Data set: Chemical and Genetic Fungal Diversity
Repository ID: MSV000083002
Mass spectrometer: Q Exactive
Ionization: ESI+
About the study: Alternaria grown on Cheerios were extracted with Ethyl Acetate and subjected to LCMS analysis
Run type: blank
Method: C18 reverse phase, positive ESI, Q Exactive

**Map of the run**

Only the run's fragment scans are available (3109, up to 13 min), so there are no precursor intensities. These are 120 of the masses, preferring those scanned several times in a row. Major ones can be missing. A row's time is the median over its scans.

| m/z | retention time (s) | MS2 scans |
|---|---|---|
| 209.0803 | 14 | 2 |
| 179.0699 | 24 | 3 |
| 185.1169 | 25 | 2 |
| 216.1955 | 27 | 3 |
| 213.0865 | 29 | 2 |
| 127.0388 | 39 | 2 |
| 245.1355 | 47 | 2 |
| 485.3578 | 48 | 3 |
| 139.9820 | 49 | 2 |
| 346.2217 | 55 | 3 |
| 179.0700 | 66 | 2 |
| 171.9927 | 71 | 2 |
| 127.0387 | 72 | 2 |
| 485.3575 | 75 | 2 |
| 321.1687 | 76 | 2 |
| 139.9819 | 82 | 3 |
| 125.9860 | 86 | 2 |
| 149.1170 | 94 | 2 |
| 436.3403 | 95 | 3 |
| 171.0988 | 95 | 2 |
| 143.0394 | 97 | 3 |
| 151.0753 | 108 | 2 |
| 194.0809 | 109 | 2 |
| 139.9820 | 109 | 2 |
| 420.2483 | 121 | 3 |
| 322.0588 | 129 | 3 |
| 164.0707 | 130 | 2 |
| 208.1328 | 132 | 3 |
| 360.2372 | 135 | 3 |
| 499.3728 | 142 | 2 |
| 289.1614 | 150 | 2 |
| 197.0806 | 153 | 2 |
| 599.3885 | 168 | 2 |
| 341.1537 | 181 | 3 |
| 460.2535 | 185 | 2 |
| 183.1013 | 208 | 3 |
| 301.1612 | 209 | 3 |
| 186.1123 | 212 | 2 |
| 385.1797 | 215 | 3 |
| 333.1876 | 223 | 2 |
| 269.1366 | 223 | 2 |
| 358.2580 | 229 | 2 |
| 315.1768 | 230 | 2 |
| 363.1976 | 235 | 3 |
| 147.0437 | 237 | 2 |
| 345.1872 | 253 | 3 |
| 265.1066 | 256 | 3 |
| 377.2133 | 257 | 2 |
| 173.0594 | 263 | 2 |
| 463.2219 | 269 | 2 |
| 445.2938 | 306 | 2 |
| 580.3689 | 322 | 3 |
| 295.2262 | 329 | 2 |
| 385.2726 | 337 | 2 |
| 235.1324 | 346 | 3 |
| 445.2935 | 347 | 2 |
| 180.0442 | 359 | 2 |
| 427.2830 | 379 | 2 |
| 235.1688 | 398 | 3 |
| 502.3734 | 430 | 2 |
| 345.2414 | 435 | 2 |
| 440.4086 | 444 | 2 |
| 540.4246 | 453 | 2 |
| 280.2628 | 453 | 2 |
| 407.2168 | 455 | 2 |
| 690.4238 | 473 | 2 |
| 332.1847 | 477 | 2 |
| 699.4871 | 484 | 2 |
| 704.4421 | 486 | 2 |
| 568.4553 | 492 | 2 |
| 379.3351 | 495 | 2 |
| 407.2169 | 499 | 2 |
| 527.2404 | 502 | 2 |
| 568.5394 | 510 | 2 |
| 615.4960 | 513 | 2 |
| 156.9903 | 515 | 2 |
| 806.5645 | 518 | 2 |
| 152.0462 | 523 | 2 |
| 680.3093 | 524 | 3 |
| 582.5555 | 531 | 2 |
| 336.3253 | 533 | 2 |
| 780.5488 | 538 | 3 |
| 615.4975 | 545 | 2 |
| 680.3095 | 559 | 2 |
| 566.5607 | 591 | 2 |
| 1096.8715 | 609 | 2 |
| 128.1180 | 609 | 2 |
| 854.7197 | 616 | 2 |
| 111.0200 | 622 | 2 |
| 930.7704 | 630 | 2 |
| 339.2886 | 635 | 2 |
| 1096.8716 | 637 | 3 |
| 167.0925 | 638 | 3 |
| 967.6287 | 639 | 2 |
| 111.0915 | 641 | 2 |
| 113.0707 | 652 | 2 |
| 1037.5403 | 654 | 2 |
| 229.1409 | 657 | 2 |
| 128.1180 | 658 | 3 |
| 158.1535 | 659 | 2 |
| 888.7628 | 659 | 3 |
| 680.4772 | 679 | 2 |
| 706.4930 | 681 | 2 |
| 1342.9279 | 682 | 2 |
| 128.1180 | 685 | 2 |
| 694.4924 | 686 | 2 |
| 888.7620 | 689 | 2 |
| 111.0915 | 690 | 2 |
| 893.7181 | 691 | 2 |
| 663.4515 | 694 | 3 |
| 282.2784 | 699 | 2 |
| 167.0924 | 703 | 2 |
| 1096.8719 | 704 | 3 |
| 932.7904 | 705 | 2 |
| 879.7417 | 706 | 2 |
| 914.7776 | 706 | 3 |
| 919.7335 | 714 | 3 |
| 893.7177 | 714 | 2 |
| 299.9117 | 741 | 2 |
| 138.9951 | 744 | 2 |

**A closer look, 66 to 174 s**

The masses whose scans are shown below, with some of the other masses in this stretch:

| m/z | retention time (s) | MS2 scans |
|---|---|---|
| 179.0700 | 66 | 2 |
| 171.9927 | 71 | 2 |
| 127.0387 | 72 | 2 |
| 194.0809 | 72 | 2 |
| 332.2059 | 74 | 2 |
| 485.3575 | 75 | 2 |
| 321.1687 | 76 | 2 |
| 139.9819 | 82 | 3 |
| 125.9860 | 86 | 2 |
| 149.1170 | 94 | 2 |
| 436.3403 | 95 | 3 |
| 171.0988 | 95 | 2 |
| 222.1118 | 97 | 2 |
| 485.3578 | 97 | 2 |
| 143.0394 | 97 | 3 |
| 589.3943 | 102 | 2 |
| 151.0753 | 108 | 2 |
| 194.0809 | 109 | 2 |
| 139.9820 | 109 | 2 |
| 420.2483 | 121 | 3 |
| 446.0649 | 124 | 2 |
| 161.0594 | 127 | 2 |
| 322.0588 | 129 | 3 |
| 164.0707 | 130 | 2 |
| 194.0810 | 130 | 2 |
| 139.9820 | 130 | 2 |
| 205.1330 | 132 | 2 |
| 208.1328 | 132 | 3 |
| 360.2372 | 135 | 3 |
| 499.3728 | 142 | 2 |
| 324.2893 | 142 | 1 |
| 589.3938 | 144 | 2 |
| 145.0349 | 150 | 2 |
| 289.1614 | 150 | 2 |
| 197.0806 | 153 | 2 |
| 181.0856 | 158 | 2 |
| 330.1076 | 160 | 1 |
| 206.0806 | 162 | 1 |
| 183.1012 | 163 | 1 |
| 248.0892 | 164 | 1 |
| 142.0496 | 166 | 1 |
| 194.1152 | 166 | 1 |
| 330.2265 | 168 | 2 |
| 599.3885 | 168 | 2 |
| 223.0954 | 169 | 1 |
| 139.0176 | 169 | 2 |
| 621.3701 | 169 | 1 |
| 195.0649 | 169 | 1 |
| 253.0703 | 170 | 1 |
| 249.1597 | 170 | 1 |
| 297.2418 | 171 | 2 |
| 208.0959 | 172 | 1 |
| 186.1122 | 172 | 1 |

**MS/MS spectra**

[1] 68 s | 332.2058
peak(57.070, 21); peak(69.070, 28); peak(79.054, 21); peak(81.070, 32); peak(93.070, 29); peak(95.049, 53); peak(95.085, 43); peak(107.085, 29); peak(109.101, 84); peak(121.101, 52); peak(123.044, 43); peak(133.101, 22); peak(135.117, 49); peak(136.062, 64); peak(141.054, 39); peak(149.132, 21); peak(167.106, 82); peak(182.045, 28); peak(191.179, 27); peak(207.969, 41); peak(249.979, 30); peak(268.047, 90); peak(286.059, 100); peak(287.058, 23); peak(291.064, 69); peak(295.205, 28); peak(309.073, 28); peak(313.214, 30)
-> Composition C16H30NO6+; not identified further. A better scan would help confirm this.
Peak assignments: 57.070: C4H9+; 69.070: C5H9+; 79.054: C6H7+; 81.070: C6H9+; 93.070: C7H9+; 95.049: C6H7O+; 95.085: C7H11+; 107.085: C8H11+; 109.101: C8H13+; 121.101: C9H13+; 123.044: C7H7O2+; 133.101: C10H13+; 135.117: C10H15+; 141.054: C7H9O3+; 149.132: C11H17+; 167.106: C10H15O2+; 182.045: C8H8NO4+; 191.179: C14H23+

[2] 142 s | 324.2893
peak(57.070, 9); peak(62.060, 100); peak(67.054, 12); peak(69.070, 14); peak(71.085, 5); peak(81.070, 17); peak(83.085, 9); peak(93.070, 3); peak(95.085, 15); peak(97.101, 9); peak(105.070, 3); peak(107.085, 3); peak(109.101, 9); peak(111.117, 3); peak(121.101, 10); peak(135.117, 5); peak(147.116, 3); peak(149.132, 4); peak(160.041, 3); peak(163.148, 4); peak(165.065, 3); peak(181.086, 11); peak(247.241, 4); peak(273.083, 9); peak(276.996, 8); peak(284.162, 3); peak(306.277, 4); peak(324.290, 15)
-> Tentatively the lipid NAE 18:2 (C20H37NO2, [M+H]+).
Peak assignments: 57.070: C4H9+; 62.060: C2H8NO+; 67.054: C5H7+; 69.070: C5H9+; 71.085: C5H11+; 81.070: C6H9+; 83.085: C6H11+; 95.085: C7H11+; 97.101: C7H13+; 109.101: C8H13+; 121.101: C9H13+; 135.117: C10H15+; 163.148: C12H19+; 324.290: C20H38NO2+ precursor

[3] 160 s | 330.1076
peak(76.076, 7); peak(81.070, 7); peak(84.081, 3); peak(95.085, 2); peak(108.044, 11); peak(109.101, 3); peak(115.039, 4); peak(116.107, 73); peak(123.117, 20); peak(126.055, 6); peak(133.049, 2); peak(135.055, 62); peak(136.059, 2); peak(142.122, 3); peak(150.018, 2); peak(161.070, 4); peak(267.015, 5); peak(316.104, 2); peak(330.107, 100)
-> Tentative formulas, best first: C16H16N3O5+, score 0.83. If right, neutral C16H15N3O5, [M+H]+. If C16H16N3O5+: peaks explained: 161.070 C9H9N2O+, 135.055 C7H7N2O+, 126.055 C6H8NO2+, 115.039 C5H7O3+, 108.044 C6H6NO+, 84.081 C5H10N+, 81.070 C6H9+. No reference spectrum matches.

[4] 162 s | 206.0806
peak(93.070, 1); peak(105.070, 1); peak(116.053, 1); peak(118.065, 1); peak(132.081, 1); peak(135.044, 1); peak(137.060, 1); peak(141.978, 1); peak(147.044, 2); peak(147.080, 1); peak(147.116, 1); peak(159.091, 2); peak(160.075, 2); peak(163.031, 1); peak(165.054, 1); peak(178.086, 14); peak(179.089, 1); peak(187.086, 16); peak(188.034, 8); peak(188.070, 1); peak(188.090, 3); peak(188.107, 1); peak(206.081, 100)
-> Best ion formula, uncertain: C11H12NO3+.

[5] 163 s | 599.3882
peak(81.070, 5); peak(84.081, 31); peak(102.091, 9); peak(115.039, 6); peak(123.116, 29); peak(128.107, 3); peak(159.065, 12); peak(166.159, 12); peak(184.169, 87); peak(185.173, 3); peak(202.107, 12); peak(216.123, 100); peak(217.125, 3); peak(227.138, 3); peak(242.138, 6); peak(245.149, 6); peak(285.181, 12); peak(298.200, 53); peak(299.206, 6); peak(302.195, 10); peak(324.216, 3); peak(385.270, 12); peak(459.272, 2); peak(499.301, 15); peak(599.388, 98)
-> Best ion formula, uncertain: C31H55N2O9+.
Peak assignments: 81.070: C6H9+; 84.081: C5H10N+; 102.091: C5H12NO+; 115.039: C5H7O3+; 123.116: C9H15+; 159.065: C7H11O4+; 166.159: C11H20N+; 184.169: C11H22NO+; 202.107: C9H16NO4+; 216.123: C10H18NO4+; 242.138: C12H20NO4+; 245.149: C11H21N2O4+; 285.181: C14H25N2O4+; 298.200: C16H28NO4+; 302.195: C15H28NO5+; 385.270: C20H37N2O5+; 499.301: C25H43N2O8+; 599.388: C31H55N2O9+ precursor

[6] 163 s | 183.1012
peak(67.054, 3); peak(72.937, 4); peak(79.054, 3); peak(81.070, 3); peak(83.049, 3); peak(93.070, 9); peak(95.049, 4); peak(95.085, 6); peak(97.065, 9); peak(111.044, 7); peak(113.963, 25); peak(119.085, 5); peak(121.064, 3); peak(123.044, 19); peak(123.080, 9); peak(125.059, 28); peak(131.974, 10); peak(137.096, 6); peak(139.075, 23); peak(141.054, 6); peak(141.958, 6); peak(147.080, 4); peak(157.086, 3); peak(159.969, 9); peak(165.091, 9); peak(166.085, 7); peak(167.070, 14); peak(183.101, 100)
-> C10H15O3+; most likely C10H14O3 as [M+H]+. No structure assigned.
Ranked candidates for C10H14O3 [M+H]+: Ramulosin, CC1CC2CCCC(O)=C2C(=O)O1, p=10%; something else, p=90%
Peak assignments: 67.054: C5H7+; 79.054: C6H7+; 81.070: C6H9+; 83.049: C5H7O+; 93.070: C7H9+; 95.049: C6H7O+; 95.085: C7H11+; 97.065: C6H9O+; 111.044: C6H7O2+; 119.085: C9H11+; 121.064: C8H9O+; 123.044: C7H7O2+; 123.080: C8H11O+; 125.059: C7H9O2+; 137.096: C9H13O+; 139.075: C8H11O2+; 141.054: C7H9O3+; 147.080: C10H11O+; 157.086: C8H13O3+; 165.091: C10H13O2+; 167.070: C9H11O3+; 183.101: C10H15O3+ precursor

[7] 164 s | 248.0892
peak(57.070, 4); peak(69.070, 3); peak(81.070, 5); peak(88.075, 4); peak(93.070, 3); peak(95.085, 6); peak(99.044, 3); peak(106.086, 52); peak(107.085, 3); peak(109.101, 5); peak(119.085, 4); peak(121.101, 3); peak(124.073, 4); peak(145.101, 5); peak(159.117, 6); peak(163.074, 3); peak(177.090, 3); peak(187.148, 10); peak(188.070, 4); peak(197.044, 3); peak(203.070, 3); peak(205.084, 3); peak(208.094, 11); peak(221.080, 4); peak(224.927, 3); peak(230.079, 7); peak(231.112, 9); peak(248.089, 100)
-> Best ion formula, uncertain: C11H15NNaO4+.
Peak assignments: 57.070: C4H9+; 69.070: C5H9+; 81.070: C6H9+; 88.075: C4H10NO+; 93.070: C7H9+; 95.085: C7H11+; 99.044: C5H7O2+; 106.086: C4H12NO2+; 107.085: C8H11+; 109.101: C8H13+; 119.085: C9H11+; 121.101: C9H13+; 124.073: C5H11NNaO+; 163.074: C10H11O2+; 177.090: C11H13O2+; 188.070: C11H10NO2+; 230.079: C11H13NNaO3+; 248.089: C11H15NNaO4+ precursor

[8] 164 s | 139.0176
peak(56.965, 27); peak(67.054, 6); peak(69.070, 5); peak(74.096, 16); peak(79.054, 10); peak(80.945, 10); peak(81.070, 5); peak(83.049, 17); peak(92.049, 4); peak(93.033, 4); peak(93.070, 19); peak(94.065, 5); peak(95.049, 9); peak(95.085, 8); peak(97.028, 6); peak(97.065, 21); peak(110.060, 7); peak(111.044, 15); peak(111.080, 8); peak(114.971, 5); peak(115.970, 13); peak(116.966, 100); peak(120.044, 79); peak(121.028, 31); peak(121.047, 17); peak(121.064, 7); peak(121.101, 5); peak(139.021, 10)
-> No confident formula. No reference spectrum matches.

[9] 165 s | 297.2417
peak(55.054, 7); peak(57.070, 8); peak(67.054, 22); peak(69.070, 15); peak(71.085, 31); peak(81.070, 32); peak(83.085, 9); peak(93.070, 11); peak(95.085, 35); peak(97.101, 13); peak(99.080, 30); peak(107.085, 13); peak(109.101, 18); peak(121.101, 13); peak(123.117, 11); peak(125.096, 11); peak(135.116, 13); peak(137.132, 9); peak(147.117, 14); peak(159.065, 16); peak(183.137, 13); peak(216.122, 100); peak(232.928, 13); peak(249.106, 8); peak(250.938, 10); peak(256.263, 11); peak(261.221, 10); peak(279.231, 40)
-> Composition C18H33O3+; not identified further.
Peak assignments: 55.054: C4H7+; 57.070: C4H9+; 67.054: C5H7+; 69.070: C5H9+; 71.085: C5H11+; 81.070: C6H9+; 83.085: C6H11+; 93.070: C7H9+; 95.085: C7H11+; 97.101: C7H13+; 99.080: C6H11O+; 107.085: C8H11+; 109.101: C8H13+; 121.101: C9H13+; 123.117: C9H15+; 125.096: C8H13O+; 135.116: C10H15+; 137.132: C10H17+; 147.117: C11H15+; 183.137: C11H19O2+; 261.221: C18H29O+; 279.231: C18H31O2+

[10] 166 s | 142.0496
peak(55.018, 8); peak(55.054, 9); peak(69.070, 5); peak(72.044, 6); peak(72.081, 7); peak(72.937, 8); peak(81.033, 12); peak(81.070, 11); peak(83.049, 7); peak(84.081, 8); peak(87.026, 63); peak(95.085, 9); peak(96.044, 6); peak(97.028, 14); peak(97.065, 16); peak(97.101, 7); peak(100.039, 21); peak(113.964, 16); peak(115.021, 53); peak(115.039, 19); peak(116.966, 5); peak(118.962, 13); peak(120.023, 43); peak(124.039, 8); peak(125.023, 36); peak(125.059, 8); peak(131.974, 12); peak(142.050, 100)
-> Composition C6H8NO3+; not identified further. A better scan would help confirm this.

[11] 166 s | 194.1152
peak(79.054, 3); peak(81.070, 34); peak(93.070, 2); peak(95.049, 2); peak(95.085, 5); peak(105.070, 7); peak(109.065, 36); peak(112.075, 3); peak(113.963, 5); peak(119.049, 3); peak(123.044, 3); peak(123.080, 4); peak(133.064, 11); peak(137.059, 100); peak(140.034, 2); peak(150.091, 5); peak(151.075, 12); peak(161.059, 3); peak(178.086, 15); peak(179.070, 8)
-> By mass alone: 150.091 C9H12NO+, 81.070 C6H9+. No confident formula. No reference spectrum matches.

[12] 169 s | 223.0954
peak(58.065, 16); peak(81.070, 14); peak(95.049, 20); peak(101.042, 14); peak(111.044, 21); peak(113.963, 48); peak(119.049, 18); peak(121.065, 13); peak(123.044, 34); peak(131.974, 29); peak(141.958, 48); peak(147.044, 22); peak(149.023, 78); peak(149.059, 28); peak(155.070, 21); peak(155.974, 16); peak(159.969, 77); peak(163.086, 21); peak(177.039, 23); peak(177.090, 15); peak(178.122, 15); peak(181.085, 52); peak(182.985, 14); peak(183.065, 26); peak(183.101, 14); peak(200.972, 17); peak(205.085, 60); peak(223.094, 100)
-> Losses from the precursor: H2O to 205.085, C2H2O to 181.085, CH2O2 to 177.090. By mass alone: 155.070 C8H11O3+, 123.044 C7H7O2+, 121.065 C8H9O+, 111.044 C6H7O2+, 95.049 C6H7O+, 81.070 C6H9+, 58.065 C3H8N+. No confident formula. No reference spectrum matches.

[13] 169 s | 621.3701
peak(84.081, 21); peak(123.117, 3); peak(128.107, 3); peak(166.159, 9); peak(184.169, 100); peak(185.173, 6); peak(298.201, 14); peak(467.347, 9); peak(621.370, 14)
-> By mass alone: 166.159 C11H20N+, 84.081 C5H10N+. No confident formula. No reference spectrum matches.

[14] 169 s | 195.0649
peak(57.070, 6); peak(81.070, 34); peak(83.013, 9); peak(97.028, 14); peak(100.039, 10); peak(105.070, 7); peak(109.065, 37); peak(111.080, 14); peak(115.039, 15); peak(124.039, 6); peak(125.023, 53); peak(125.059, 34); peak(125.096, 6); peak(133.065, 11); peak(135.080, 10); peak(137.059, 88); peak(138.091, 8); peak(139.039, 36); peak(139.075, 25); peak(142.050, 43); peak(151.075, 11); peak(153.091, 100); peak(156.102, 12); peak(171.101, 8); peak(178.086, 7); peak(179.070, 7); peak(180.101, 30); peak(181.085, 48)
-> C10H11O4+; most likely C10H10O4 as [M+H]+. No structure assigned.
Peak assignments: 81.070: C6H9+; 83.013: C4H3O2+; 97.028: C5H5O2+; 105.070: C8H9+; 109.065: C7H9O+; 111.080: C7H11O+; 115.039: C5H7O3+; 125.023: C6H5O3+; 125.059: C7H9O2+; 133.065: C9H9O+; 137.059: C8H9O2+; 139.039: C7H7O3+; 139.075: C8H11O2+; 151.075: C9H11O2+

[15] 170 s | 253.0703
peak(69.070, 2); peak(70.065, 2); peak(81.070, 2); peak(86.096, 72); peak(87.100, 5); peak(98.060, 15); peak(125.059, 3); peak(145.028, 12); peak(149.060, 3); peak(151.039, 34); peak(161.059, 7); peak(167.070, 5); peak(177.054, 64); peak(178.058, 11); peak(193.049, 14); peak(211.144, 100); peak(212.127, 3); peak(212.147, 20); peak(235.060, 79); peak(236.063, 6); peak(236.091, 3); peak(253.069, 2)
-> Losses from the precursor: H2O to 235.060, C2H4O2 to 193.049. By mass alone: 167.070 C9H11O3+, 98.060 C5H8NO+. No confident formula. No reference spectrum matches.

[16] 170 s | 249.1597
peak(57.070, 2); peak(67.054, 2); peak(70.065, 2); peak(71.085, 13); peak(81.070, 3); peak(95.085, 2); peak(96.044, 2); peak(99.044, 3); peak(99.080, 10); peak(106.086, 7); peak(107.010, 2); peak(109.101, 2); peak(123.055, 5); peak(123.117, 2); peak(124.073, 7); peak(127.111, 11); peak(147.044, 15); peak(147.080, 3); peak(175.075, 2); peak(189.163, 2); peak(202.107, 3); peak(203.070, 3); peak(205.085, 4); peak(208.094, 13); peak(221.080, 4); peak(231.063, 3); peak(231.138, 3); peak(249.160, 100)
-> By mass alone: 127.111 C8H15O+, 123.117 C9H15+, 123.055 C6H7N2O+, 109.101 C8H13+, 99.080 C6H11O+, 99.044 C5H7O2+, 96.044 C5H6NO+, 95.085 C7H11+, 81.070 C6H9+, 71.085 C5H11+, 70.065 C4H8N+, 67.054 C5H7+, 57.070 C4H9+. No confident formula. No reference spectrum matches.

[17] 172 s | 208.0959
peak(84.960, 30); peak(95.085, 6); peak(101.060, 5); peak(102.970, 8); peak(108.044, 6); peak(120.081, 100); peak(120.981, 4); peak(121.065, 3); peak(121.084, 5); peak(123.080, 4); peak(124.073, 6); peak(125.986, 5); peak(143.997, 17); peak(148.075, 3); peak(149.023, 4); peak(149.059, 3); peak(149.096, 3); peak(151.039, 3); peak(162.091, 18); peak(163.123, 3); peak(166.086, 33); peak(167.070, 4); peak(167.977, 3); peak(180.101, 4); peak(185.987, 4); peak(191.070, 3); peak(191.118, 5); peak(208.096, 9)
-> Likely N-acetylphenylalanine, CC(=O)NC(Cc1ccccc1)C(=O)O (C11H13NO3, [M+H]+). Class: Carboxylic acids and derivatives.
Ranked candidates for C11H13NO3 [M+H]+: N-acetylphenylalanine, CC(=O)NC(Cc1ccccc1)C(=O)O, p=90%; something else, p=10%
Peak assignments: 95.085: C7H11+; 101.060: C5H9O2+; 108.044: C6H6NO+; 120.081: C8H10N+ phenylalanine immonium; 149.023: C8H5O3+; 162.091: C10H12NO+; 166.086: C9H12NO2+; 167.070: C9H11O3+; 180.101: C10H14NO2+; 208.096: C11H14NO3+ precursor

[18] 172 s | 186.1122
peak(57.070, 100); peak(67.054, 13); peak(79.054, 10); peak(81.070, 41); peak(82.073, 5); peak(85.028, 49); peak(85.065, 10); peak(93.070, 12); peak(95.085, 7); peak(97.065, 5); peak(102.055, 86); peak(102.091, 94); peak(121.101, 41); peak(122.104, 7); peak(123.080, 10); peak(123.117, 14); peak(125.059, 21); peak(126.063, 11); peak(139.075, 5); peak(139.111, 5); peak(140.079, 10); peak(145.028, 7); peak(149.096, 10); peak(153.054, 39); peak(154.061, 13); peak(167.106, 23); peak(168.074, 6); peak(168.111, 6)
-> C9H16NO3+; most likely C9H15NO3 as [M+H]+. No structure assigned.
Ranked candidates for C9H15NO3 [M+H]+: CC(=O)CC(=O)NC(=O)CC(C)C (in silico), p=7%; 2-methyl-N-(3-oxobutanoyl)butanamide, CCC(C)C(=O)NC(=O)CC(C)=O, p=6%; N-(3-oxobutanoyl)pentanamide, CCCCC(=O)NC(=O)CC(C)=O, p=4%; something else, p=83%
Peak assignments: 57.070: C4H9+; 67.054: C5H7+; 79.054: C6H7+; 81.070: C6H9+; 85.028: C4H5O2+; 85.065: C5H9O+; 93.070: C7H9+; 95.085: C7H11+; 97.065: C6H9O+; 102.055: C4H8NO2+; 102.091: C5H12NO+; 123.080: C8H11O+; 125.059: C7H9O2+; 139.075: C8H11O2+

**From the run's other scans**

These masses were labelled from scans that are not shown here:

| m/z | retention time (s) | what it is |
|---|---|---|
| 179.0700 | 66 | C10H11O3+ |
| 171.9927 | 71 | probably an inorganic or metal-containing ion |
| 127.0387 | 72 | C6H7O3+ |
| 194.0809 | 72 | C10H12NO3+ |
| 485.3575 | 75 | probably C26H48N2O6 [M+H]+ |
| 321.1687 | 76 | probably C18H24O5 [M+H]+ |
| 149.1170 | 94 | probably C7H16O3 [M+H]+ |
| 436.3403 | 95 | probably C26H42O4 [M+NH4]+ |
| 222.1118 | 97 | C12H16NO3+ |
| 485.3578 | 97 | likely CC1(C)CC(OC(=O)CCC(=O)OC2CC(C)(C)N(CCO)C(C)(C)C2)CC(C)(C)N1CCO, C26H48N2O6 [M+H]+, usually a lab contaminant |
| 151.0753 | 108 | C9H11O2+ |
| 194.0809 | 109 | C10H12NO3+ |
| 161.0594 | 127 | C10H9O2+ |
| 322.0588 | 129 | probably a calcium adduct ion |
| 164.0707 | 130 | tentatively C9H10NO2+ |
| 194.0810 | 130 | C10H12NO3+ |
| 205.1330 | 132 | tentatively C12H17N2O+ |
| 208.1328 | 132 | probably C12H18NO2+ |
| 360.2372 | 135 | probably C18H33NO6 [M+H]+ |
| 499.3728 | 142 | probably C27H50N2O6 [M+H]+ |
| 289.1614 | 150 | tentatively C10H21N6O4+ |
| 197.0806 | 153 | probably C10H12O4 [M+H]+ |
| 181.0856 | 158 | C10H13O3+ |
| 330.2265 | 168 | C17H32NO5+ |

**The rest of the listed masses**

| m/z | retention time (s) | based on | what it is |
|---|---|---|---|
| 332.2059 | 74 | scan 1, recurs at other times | probably C16H30NO6+ (perhaps background, or a peak's tail) |
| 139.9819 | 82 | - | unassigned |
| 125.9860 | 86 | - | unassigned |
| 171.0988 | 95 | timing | probably [M+Na]+ of the molecule that gives 149.1170 (C7H16O3) |
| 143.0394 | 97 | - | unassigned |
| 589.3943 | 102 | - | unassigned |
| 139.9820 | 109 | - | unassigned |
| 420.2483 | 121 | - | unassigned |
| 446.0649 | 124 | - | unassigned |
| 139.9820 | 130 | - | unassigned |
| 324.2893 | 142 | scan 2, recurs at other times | tentatively NAE 18:2, C20H37NO2 [M+H]+ (perhaps background, or a peak's tail) |
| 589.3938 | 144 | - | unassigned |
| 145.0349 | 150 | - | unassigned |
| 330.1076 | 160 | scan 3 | unassigned |
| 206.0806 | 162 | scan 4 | tentatively C11H12NO3+ |
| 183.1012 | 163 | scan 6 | probably C10H14O3 [M+H]+ |
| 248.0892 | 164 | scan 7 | tentatively C11H15NNaO4+ |
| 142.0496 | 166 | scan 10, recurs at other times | probably C6H8NO3+ (perhaps background, or a peak's tail) |
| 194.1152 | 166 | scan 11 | unassigned |
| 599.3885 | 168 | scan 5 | tentatively C31H55N2O9+ |
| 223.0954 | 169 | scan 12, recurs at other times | unassigned (perhaps background, or a peak's tail) |
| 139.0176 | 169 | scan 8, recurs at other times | unassigned (perhaps background, or a peak's tail) |
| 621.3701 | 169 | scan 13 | unassigned |
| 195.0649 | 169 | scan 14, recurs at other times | probably C10H10O4 [M+H]+ (perhaps background, or a peak's tail) |
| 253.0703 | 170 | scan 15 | unassigned |
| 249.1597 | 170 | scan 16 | unassigned |
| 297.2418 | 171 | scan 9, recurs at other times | C18H33O3+ (perhaps background, or a peak's tail) |
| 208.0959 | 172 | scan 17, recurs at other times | likely N-acetylphenylalanine, C11H13NO3 [M+H]+ (perhaps background, or a peak's tail) |
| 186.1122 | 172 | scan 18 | probably C9H15NO3 [M+H]+ |

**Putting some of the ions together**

- At 94 s, 2 masses probably come from one molecule, C7H16O3: 149.1170 [M+H]+ and 171.0988 [M+Na]+.